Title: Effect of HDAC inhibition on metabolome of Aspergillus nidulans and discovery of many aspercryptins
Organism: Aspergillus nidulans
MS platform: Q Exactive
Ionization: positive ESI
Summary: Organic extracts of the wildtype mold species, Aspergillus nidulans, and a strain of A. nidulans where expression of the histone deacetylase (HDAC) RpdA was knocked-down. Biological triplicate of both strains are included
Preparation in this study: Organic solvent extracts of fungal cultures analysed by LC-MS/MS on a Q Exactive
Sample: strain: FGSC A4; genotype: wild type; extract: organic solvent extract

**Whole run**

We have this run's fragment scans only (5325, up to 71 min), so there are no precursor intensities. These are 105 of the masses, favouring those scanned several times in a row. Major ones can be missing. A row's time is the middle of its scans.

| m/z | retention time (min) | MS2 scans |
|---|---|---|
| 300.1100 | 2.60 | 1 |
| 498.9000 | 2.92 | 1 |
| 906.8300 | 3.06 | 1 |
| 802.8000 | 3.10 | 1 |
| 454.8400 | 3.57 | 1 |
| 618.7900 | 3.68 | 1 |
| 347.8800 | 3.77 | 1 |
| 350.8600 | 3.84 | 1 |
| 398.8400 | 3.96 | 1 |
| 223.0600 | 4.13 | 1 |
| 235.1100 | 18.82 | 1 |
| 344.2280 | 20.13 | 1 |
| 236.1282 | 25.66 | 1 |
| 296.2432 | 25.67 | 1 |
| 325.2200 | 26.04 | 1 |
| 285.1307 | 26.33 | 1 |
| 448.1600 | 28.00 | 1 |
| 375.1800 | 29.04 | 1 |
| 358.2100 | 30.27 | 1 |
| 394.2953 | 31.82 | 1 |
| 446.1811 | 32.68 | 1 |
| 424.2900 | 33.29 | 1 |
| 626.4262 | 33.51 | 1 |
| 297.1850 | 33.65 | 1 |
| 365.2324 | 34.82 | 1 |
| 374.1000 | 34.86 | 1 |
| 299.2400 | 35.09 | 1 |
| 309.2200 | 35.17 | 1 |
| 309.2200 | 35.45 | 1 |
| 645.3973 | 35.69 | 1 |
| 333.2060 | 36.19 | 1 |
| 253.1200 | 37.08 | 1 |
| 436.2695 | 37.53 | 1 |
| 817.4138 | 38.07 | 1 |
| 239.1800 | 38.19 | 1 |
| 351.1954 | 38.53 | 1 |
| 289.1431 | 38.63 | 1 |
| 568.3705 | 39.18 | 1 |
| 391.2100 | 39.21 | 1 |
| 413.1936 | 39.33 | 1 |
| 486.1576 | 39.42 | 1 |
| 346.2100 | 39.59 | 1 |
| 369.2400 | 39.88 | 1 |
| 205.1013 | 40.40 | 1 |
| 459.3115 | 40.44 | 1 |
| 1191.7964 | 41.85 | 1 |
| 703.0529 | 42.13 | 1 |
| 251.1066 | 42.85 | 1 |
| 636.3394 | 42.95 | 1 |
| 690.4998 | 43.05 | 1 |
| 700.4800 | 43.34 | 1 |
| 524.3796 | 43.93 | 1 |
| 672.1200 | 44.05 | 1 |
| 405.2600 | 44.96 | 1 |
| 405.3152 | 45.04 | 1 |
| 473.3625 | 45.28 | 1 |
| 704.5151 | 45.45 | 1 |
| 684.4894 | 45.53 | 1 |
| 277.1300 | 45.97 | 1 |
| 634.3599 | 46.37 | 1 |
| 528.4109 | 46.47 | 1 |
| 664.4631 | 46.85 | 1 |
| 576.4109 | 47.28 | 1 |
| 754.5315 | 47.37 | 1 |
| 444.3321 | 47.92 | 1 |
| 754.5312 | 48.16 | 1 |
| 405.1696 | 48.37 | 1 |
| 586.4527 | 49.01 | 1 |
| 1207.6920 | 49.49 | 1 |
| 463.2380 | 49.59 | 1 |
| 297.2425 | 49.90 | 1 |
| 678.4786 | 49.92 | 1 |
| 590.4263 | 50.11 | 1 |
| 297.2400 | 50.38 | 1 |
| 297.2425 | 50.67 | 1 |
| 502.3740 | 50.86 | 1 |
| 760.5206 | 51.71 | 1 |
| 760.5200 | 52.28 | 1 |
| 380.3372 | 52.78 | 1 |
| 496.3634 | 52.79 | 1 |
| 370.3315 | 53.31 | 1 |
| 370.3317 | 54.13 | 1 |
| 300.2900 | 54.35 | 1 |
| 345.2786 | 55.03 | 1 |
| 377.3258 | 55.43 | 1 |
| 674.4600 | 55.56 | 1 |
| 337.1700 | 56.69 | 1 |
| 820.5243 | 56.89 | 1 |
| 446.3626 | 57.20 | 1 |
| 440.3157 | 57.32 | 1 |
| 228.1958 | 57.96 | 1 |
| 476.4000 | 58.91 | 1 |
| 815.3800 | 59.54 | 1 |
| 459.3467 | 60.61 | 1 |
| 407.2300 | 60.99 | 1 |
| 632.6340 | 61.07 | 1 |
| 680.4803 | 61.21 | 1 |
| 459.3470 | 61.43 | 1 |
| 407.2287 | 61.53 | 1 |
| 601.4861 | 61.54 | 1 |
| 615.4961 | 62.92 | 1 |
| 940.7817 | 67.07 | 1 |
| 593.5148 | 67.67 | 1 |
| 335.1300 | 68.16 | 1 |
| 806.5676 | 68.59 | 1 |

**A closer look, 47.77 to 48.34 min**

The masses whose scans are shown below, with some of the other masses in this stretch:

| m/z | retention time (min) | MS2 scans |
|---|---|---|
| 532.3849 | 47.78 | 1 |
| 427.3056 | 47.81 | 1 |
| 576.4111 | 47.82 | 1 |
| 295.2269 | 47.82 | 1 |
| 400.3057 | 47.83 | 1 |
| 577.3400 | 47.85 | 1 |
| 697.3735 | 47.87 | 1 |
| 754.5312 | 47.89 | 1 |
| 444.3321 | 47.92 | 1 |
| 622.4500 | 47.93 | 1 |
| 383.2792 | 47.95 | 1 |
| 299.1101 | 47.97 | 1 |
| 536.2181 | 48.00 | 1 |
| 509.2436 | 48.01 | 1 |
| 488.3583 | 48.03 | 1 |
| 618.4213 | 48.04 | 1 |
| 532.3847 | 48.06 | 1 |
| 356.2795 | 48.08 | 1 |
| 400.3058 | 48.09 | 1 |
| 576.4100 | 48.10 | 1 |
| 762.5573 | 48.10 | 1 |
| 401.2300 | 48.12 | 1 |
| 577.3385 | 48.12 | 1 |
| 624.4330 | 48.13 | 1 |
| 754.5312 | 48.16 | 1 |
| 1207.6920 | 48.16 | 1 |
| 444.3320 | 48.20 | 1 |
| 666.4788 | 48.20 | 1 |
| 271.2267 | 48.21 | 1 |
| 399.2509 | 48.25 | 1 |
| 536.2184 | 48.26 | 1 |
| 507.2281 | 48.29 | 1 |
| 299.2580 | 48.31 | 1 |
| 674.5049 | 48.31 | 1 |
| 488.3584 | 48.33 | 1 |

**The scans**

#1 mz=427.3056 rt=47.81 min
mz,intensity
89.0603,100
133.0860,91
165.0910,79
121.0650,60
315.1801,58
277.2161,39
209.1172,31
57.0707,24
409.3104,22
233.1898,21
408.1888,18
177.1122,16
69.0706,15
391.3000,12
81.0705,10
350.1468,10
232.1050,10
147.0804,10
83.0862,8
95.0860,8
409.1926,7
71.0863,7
[M+H]+ of C24H42O6; best candidate, uncertain: CC(C)(C)CC(C)(C)c1ccc(OCCOCCOCCOCCOCCO)cc1.
Candidates for C24H42O6 [M+H]+, with the chance of each:
0.67 CC(C)(C)CC(C)(C)c1ccc(OCCOCCOCCOCCOCCO)cc1
0.33 something else
Peaks:
m/z 315.1801 C16H27O6+
m/z 277.2161 C18H29O2+
m/z 233.1898 C16H25O+
m/z 209.1172 C12H17O3+
m/z 165.0910 C10H13O2+
m/z 147.0804 C10H11O+
m/z 121.0650 C8H9O+
m/z 95.0860 C7H11+
m/z 83.0862 C6H11+
m/z 81.0705 C6H9+
m/z 71.0863 C5H11+
m/z 69.0706 C5H9+
m/z 57.0707 C4H9+

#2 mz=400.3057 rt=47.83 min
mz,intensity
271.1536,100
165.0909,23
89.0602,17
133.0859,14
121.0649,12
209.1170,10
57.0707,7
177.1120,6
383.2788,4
The ion is C22H42NO5+.

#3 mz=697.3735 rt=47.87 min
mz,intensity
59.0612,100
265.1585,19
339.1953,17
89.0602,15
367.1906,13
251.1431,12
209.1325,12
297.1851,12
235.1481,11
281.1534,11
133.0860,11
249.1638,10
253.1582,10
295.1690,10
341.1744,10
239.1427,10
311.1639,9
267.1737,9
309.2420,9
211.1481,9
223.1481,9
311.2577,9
Low-mass fragments fit 133.0860 C6H13O3+, 89.0602 C4H9O2+. Commonly read as 89.0602 (polyethylene glycol unit), though other structures fit. No formula scored well. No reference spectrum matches.

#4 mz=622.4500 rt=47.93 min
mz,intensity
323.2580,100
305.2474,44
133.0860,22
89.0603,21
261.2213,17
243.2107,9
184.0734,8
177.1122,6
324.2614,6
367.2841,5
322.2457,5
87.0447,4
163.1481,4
Low-mass fragments fit 133.0860 C6H13O3+, 89.0603 C4H9O2+. Commonly read as 133.0860 (polyethylene glycol unit), 89.0603 (polyethylene glycol unit), though other structures fit. No formula scored well. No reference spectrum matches.

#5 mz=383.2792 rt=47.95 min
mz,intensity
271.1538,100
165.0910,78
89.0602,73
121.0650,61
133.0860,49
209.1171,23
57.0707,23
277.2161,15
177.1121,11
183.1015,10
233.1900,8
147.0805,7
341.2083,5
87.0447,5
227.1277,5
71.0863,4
[M+H]+ of C22H38O5, probably Triton X-45(n=4), CC(C)(C)CC(C)(C)c1ccc(OCCOCCOCCOCCO)cc1.
Candidates for C22H38O5 [M+H]+, with the chance of each:
0.77 Triton X-45(n=4), CC(C)(C)CC(C)(C)c1ccc(OCCOCCOCCOCCO)cc1
0.23 something else
Peaks:
m/z 277.2161 C18H29O2+
m/z 271.1538 C14H23O5+
m/z 233.1900 C16H25O+
m/z 227.1277 C12H19O4+
m/z 209.1171 C12H17O3+
m/z 183.1015 C10H15O3+
m/z 165.0910 C10H13O2+
m/z 147.0805 C10H11O+
m/z 121.0650 C8H9O+
m/z 87.0447 C4H7O2+
m/z 71.0863 C5H11+
m/z 57.0707 C4H9+

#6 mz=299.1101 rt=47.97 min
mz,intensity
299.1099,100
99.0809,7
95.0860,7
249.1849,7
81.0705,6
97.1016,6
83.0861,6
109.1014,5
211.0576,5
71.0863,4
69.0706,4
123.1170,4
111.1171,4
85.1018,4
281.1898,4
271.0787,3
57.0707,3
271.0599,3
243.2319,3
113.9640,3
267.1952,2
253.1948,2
Best ion formula, uncertain: C12H20NaO7+. This ion alone may not settle the call.
Peaks:
m/z 299.1099 precursor
m/z 271.0787 C10H16NaO7+
m/z 211.0576 C8H12NaO5+
m/z 123.1170 C9H15+
m/z 111.1171 C8H15+
m/z 109.1014 C8H13+
m/z 99.0809 C6H11O+
m/z 97.1016 C7H13+
m/z 95.0860 C7H11+
m/z 85.1018 C6H13+
m/z 83.0861 C6H11+
m/z 81.0705 C6H9+
m/z 71.0863 C5H11+
m/z 69.0706 C5H9+
m/z 57.0707 C4H9+

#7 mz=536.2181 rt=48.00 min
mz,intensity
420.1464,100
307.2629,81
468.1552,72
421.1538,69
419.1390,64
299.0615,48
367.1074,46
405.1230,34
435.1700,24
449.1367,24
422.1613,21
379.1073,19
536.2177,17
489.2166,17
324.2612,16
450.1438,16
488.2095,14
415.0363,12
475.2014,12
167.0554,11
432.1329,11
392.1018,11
No formula scored well. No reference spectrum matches.

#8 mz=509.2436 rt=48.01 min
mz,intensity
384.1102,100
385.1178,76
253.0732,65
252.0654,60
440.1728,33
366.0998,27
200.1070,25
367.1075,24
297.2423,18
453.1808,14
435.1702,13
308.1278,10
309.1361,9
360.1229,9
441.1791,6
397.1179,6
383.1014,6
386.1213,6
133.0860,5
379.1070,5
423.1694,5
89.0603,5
Ion C32H33N2O4+, likely [M+H]+ of C32H32N2O4; structure open.
Peaks:
m/z 453.1808 C28H25N2O4+
m/z 440.1728 C27H24N2O4+•
m/z 435.1702 C28H23N2O3+
m/z 397.1179 C24H17N2O4+
m/z 384.1102 C23H16N2O4+•
m/z 367.1075 C23H15N2O3+
m/z 366.0998 C23H14N2O3+•
m/z 360.1229 C22H18NO4+
m/z 253.0732 C15H11NO3+•
m/z 252.0654 C15H10NO3+
m/z 200.1070 C13H14NO+

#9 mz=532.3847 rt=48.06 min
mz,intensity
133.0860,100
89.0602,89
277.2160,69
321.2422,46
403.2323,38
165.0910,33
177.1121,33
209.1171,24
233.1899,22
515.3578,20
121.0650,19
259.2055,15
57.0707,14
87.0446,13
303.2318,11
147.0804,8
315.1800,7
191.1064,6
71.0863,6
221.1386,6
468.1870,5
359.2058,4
[M+NH4]+ of C28H50O8, probably CC(C)(C)CC(C)(C)c1ccc(OCCOCCOCCOCCOCCOCCOCCO)cc1.
Candidates for C28H50O8 [M+NH4]+, with the chance of each:
0.78 CC(C)(C)CC(C)(C)c1ccc(OCCOCCOCCOCCOCCOCCOCCO)cc1
0.22 something else
Peaks:
m/z 515.3578 C28H51O8+
m/z 403.2323 C20H35O8+
m/z 315.1800 C16H27O6+
m/z 277.2160 C18H29O2+
m/z 259.2055 C18H27O+
m/z 233.1899 C16H25O+
m/z 209.1171 C12H17O3+
m/z 191.1064 C12H15O2+
m/z 165.0910 C10H13O2+
m/z 147.0804 C10H11O+
m/z 121.0650 C8H9O+
m/z 87.0446 C4H7O2+
m/z 71.0863 C5H11+
m/z 57.0707 C4H9+

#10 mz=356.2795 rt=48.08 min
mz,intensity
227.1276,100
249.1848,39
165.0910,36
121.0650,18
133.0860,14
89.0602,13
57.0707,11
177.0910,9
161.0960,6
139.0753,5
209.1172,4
[M+NH4]+ of C20H34O4; best candidate, uncertain: CC(C)(C)CC(C)(C)c1ccc(OCCOCCOCCO)cc1.
Candidates for C20H34O4 [M+NH4]+, with the chance of each:
0.61 CC(C)(C)CC(C)(C)c1ccc(OCCOCCOCCO)cc1
0.06 CCCCCC(C)(C)c1ccc(OCCOCCOCCO)cc1
0.33 something else
Peaks:
m/z 227.1276 C12H19O4+
m/z 177.0910 C11H13O2+
m/z 165.0910 C10H13O2+
m/z 161.0960 C11H13O+
m/z 139.0753 C8H11O2+
m/z 121.0650 C8H9O+
m/z 57.0707 C4H9+

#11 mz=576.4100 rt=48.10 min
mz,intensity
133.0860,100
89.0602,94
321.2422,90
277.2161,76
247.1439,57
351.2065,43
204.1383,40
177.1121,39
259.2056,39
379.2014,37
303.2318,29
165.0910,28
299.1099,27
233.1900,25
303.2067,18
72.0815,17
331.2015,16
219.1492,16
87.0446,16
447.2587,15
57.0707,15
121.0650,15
The ion is C30H58NO9+.
Peaks:
m/z 447.2587 C22H39O9+
m/z 303.2318 C20H31O2+
m/z 277.2161 C18H29O2+
m/z 259.2056 C18H27O+
m/z 233.1900 C16H25O+
m/z 204.1383 C13H18NO+
m/z 177.1121 C8H17O4+
m/z 165.0910 C10H13O2+
m/z 133.0860 C6H13O3+
m/z 121.0650 C8H9O+
m/z 89.0602 C4H9O2+
m/z 87.0446 C4H7O2+
m/z 57.0707 C4H9+

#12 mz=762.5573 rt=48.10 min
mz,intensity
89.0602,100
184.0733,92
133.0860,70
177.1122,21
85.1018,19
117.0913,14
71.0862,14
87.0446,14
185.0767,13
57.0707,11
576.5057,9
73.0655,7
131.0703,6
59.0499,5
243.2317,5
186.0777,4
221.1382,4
Low-mass fragments fit 133.0860 C6H13O3+, 131.0703 C6H11O3+, 117.0913 C6H13O2+, 89.0602 C4H9O2+, 87.0446 C4H7O2+, 85.1018 C6H13+, 73.0655 C4H9O+, 71.0862 C5H11+, 59.0499 C3H7O+. Commonly read as 133.0860 (polyethylene glycol unit), 89.0602 (polyethylene glycol unit), though other structures fit. No formula scored well. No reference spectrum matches.

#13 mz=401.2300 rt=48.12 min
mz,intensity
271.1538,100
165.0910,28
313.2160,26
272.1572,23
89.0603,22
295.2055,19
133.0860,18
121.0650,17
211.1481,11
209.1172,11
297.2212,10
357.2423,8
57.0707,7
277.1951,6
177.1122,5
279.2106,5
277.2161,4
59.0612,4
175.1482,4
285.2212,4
Ion C24H33O5+, likely [M+H]+ of C24H32O5; structure open.
Peaks:
m/z 357.2423 C23H33O3+
m/z 313.2160 C21H29O2+
m/z 297.2212 C21H29O+
m/z 295.2055 C21H27O+
m/z 285.2212 C20H29O+
m/z 279.2106 C21H27+
m/z 277.2161 C18H29O2+
m/z 277.1951 C21H25+
m/z 271.1538 C14H23O5+
m/z 211.1481 C16H19+
m/z 209.1172 C12H17O3+
m/z 175.1482 C13H19+
m/z 165.0910 C10H13O2+
m/z 121.0650 C8H9O+
m/z 57.0707 C4H9+

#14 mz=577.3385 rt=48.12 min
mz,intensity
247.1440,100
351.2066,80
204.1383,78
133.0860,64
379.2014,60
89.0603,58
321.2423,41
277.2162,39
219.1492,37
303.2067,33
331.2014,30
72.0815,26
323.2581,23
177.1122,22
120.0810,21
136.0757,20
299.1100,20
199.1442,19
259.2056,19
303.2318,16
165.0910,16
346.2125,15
Ion C33H45N4O5+, likely [M+H]+ of C33H44N4O5; structure open. Likely class: Carboxylic acids and derivatives.
Candidates for C33H44N4O5 [M+H]+, with the chance of each:
0.10 CC(C)=CCOc1ccc(CC2NC(=O)C(C(C)C)NC(=O)C(C(C)C)NC(=O)C(Cc3ccccc3)NC2=O)cc1 (in silico)
0.04 CC(C)=CCOc1ccc(CC2NC(=O)C(Cc3ccccc3)NC(=O)C(C(C)C)NC(=O)C(C(C)C)NC2=O)cc1 (in silico)
0.86 something else
Peaks:
m/z 379.2014 C23H27N2O3+
m/z 351.2066 C22H27N2O2+
m/z 346.2125 C19H28N3O3+
m/z 331.2014 C19H27N2O3+
m/z 323.2581 C20H35O3+
m/z 303.2318 C20H31O2+
m/z 303.2067 C18H27N2O2+
m/z 277.2162 C18H29O2+
m/z 259.2056 C18H27O+
m/z 247.1440 C14H19N2O2+
m/z 219.1492 C13H19N2O+
m/z 204.1383 C13H18NO+
m/z 199.1442 C10H19N2O2+
m/z 165.0910 C10H13O2+
m/z 136.0757 C8H10NO+
m/z 120.0810 C8H10N+
m/z 72.0815 C4H10N+

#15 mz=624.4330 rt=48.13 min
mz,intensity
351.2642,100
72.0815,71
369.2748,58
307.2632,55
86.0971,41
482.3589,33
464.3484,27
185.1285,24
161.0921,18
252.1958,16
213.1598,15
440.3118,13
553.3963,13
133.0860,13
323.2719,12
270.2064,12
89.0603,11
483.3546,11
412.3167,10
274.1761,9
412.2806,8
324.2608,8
[M+H]+ of C32H57N5O7; a weak lead is emericellamide F, CCCCCCCCC(C)C1CC(=O)NCC(=O)NC(C(C)C)C(=O)NC(CC(C)C)C(=O)NC(C)C(=O)NC(C)C(=O)O1 or something close to it.
Candidates for C32H57N5O7 [M+H]+, with the chance of each:
0.24 emericellamide F, CCCCCCCCC(C)C1CC(=O)NCC(=O)NC(C(C)C)C(=O)NC(CC(C)C)C(=O)NC(C)C(=O)NC(C)C(=O)O1
0.11 emericellamide E, CCCCCCCCCC1OC(=O)C(C)NC(=O)C(C)NC(=O)C(CC(C)C)NC(=O)C(C(C)C)NC(=O)CNC(=O)C1C
0.65 something else
Peaks:
m/z 553.3963 C29H53N4O6+
m/z 483.3546 C25H47N4O5+
m/z 482.3589 C26H48N3O5+
m/z 464.3484 C26H46N3O4+
m/z 440.3118 C23H42N3O5+
m/z 412.3167 C22H42N3O4+
m/z 412.2806 C21H38N3O5+
m/z 369.2748 C20H37N2O4+
m/z 324.2608 C13H34N5O4+
m/z 307.2632 C20H35O2+
m/z 274.1761 C12H24N3O4+
m/z 270.2064 C15H28NO3+
m/z 252.1958 C15H26NO2+
m/z 213.1598 C11H21N2O2+
m/z 185.1285 C9H17N2O2+
m/z 161.0921 C6H13N2O3+
m/z 86.0971 C5H12N+
m/z 72.0815 C4H10N+

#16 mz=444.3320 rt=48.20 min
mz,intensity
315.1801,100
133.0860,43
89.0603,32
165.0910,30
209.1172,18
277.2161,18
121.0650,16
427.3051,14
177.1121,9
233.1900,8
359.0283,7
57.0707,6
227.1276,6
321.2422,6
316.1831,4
[M+NH4]+ of C24H42O6, probably CC(C)(C)CC(C)(C)c1ccc(OCCOCCOCCOCCOCCO)cc1.
Candidates for C24H42O6 [M+NH4]+, with the chance of each:
0.75 CC(C)(C)CC(C)(C)c1ccc(OCCOCCOCCOCCOCCO)cc1
0.25 something else
Peaks:
m/z 427.3051 C24H43O6+
m/z 315.1801 C16H27O6+
m/z 233.1900 C16H25O+
m/z 227.1276 C12H19O4+
m/z 209.1172 C12H17O3+
m/z 165.0910 C10H13O2+
m/z 121.0650 C8H9O+
m/z 57.0707 C4H9+

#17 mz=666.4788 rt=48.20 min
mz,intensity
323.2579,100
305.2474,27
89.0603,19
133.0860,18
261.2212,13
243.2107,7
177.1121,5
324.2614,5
Best ion formula, uncertain: C34H68NO11+.
Candidates for C34H64O11 [M+NH4]+, with the chance of each:
0.07 O=CCCCCCCCC=CCCCCCCCC(=O)OCCOCCOCCOCCOCCOCCOCCOCCO (in silico)
0.04 CCCCCC1OC1CC=CCCCCCCCC(=O)OCCOCCOCCOCCOCCOCCOCCOCCO (in silico)
0.89 something else
Peaks:
m/z 323.2579 C20H35O3+
m/z 305.2474 C20H33O2+
m/z 261.2212 C18H29O+
m/z 243.2107 C18H27+
m/z 177.1121 C8H17O4+
m/z 133.0860 C6H13O3+
m/z 89.0603 C4H9O2+

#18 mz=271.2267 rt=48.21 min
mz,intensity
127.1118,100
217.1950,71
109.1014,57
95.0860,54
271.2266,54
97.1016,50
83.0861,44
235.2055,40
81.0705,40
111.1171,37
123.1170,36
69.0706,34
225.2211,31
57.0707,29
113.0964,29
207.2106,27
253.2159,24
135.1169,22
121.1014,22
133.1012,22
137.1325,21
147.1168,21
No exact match. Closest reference: 9,10-Dihydroxystearic acid, CCCCCCCCC(O)C(O)CCCCCCCC(=O)O ([M+H-H2O]+ 299.2581), shifted by -28.0313 (-C2H4). Ion formula C16H31O3+. The formula is firmer than the structure.
Peaks:
m/z 271.2266 precursor
m/z 235.2055 C16H27O+
m/z 225.2211 C15H29O+
m/z 217.1950 C16H25+
m/z 147.1168 C11H15+
m/z 133.1012 C10H13+
m/z 127.1118 C8H15O+
m/z 123.1170 C9H15+
m/z 113.0964 C7H13O+
m/z 111.1171 C8H15+
m/z 109.1014 C8H13+
m/z 97.1016 C7H13+
m/z 95.0860 C7H11+
m/z 83.0861 C6H11+
m/z 81.0705 C6H9+
m/z 69.0706 C5H9+
m/z 57.0707 C4H9+

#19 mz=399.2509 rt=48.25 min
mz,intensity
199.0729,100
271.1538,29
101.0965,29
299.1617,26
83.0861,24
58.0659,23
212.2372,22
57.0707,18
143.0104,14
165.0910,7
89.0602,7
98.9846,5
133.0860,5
Likely Tri(butoxyethyl)phosphate, CCCCOCCOP(=O)(OCCOCCCC)OCCOCCCC or a close isomer (C18H39O7P, [M+H]+).
Candidates for C18H39O7P [M+H]+, with the chance of each:
0.47 Tri(butoxyethyl)phosphate, CCCCOCCOP(=O)(OCCOCCCC)OCCOCCCC
0.53 something else
Peaks:
m/z 299.1617 C12H28O6P+
m/z 199.0729 C6H16O5P+
m/z 165.0910 C10H13O2+
m/z 143.0104 C2H8O5P+
m/z 133.0860 C6H13O3+
m/z 101.0965 C6H13O+
m/z 98.9846 H4O4P+
m/z 89.0602 C4H9O2+
m/z 83.0861 C6H11+
m/z 57.0707 C4H9+

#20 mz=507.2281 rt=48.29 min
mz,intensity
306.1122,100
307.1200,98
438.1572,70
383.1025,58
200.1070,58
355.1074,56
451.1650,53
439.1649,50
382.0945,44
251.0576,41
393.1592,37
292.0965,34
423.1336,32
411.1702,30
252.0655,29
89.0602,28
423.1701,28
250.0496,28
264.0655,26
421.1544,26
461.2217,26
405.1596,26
Ion C32H31N2O4+, likely [M+H]+ of C32H30N2O4; structure open.
Candidates for C32H30N2O4 [M+H]+, with the chance of each:
0.16 Asterriquinone CT5, CC(C)=CCc1[nH]c2ccccc2c1C1=C(O)C(=O)C(c2c(CC=C(C)C)[nH]c3ccccc23)=C(O)C1=O
0.07 CC(C)=CCc1ccc2c(C3=C(O)C(=O)C(c4c(CC=C(C)C)[nH]c5ccccc45)=C(O)C3=O)c[nH]c2c1
0.04 Demethylasterriquinone B1, C=CC(C)(C)c1[nH]c2ccccc2c1C1=C(O)C(=O)C(c2c[nH]c3c(CC=C(C)C)cccc23)=C(O)C1=O
0.73 something else
Peaks:
m/z 451.1650 C28H23N2O4+
m/z 439.1649 C27H23N2O4+
m/z 438.1572 C27H22N2O4+•
m/z 423.1701 C27H23N2O3+
m/z 423.1336 C26H19N2O4+
m/z 421.1544 C27H21N2O3+
m/z 411.1702 C26H23N2O3+
m/z 405.1596 C27H21N2O2+
m/z 383.1025 C23H15N2O4+
m/z 382.0945 C23H14N2O4+•
m/z 355.1074 C22H15N2O3+
m/z 307.1200 C19H17NO3+•
m/z 306.1122 C19H16NO3+
m/z 264.0655 C16H10NO3+
m/z 252.0655 C15H10NO3+
m/z 251.0576 C15H9NO3+•
m/z 250.0496 C15H8NO3+
m/z 200.1070 C13H14NO+

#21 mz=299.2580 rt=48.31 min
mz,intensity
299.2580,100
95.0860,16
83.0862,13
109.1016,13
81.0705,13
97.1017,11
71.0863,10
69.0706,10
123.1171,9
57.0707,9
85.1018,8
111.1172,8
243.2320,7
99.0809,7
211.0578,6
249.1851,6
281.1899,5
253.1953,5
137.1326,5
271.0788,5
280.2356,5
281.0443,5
The ion is C18H35O3+.
Peaks:
m/z 299.2580 precursor
m/z 243.2320 C15H31O2+
m/z 137.1326 C10H17+
m/z 123.1171 C9H15+
m/z 111.1172 C8H15+
m/z 109.1016 C8H13+
m/z 99.0809 C6H11O+
m/z 97.1017 C7H13+
m/z 95.0860 C7H11+
m/z 85.1018 C6H13+
m/z 83.0862 C6H11+
m/z 81.0705 C6H9+
m/z 71.0863 C5H11+
m/z 69.0706 C5H9+
m/z 57.0707 C4H9+

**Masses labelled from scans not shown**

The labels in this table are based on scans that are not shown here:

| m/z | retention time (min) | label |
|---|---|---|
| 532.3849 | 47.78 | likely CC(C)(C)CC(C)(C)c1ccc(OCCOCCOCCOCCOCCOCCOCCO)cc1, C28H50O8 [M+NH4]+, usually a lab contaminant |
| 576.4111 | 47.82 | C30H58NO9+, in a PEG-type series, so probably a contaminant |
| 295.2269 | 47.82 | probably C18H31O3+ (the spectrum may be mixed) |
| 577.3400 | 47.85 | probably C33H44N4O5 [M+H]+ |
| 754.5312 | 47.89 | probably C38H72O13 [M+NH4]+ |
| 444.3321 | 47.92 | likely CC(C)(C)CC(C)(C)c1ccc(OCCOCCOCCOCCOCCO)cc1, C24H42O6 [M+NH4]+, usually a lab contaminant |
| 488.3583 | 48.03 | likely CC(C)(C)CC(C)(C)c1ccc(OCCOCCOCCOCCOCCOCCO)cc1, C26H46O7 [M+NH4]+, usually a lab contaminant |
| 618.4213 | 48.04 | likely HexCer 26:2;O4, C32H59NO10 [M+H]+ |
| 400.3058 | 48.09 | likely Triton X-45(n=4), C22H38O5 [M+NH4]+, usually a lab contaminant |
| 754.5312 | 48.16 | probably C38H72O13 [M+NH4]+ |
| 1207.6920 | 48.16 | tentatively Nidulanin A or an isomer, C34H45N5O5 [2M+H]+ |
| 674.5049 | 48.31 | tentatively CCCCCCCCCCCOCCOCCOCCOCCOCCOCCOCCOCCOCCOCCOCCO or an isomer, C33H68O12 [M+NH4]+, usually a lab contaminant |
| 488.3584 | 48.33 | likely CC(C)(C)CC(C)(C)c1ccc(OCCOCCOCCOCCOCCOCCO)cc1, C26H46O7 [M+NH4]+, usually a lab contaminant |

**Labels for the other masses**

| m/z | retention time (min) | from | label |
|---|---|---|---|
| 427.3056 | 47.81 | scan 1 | tentatively CC(C)(C)CC(C)(C)c1ccc(OCCOCCOCCOCCOCCO)cc1, C24H42O6 [M+H]+, usually a lab contaminant |
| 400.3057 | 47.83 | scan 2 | probably C22H42NO5+, in a PEG-type series, so probably a contaminant |
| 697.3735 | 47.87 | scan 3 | unlabelled |
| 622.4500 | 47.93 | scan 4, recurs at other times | unlabelled (perhaps background, or a peak's tail) |
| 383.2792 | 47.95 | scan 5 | likely Triton X-45(n=4), C22H38O5 [M+H]+, usually a lab contaminant |
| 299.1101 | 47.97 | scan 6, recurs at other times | tentatively C12H20NaO7+ (perhaps background, or a peak's tail) |
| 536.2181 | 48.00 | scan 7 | unlabelled |
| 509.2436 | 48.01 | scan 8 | probably C32H32N2O4 [M+H]+ |
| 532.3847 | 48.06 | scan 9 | likely CC(C)(C)CC(C)(C)c1ccc(OCCOCCOCCOCCOCCOCCOCCO)cc1, C28H50O8 [M+NH4]+, usually a lab contaminant |
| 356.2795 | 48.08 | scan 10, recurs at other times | tentatively CC(C)(C)CC(C)(C)c1ccc(OCCOCCOCCO)cc1, C20H34O4 [M+NH4]+, usually a lab contaminant (perhaps background, or a peak's tail) |
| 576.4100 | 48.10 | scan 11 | C30H58NO9+, in a PEG-type series, so probably a contaminant |
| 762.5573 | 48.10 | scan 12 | unlabelled |
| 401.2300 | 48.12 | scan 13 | probably C24H32O5 [M+H]+ |
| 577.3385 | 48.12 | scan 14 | probably C33H44N4O5 [M+H]+ |
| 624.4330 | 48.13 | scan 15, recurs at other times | tentatively emericellamide F or an isomer, C32H57N5O7 [M+H]+ (perhaps background, or a peak's tail) |
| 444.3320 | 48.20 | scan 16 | likely CC(C)(C)CC(C)(C)c1ccc(OCCOCCOCCOCCOCCO)cc1, C24H42O6 [M+NH4]+, usually a lab contaminant |
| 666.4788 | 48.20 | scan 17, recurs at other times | tentatively C34H68NO11+ (perhaps background, or a peak's tail) |
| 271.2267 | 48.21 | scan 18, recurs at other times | C16H31O3+ (perhaps background, or a peak's tail) |
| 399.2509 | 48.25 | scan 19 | likely Tri(butoxyethyl)phosphate or an isomer, C18H39O7P [M+H]+, usually a lab contaminant |
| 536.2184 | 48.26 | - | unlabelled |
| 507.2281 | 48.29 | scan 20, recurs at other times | probably C32H30N2O4 [M+H]+ (perhaps background, or a peak's tail) |
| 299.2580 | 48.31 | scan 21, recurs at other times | C18H35O3+ (perhaps background, or a peak's tail) |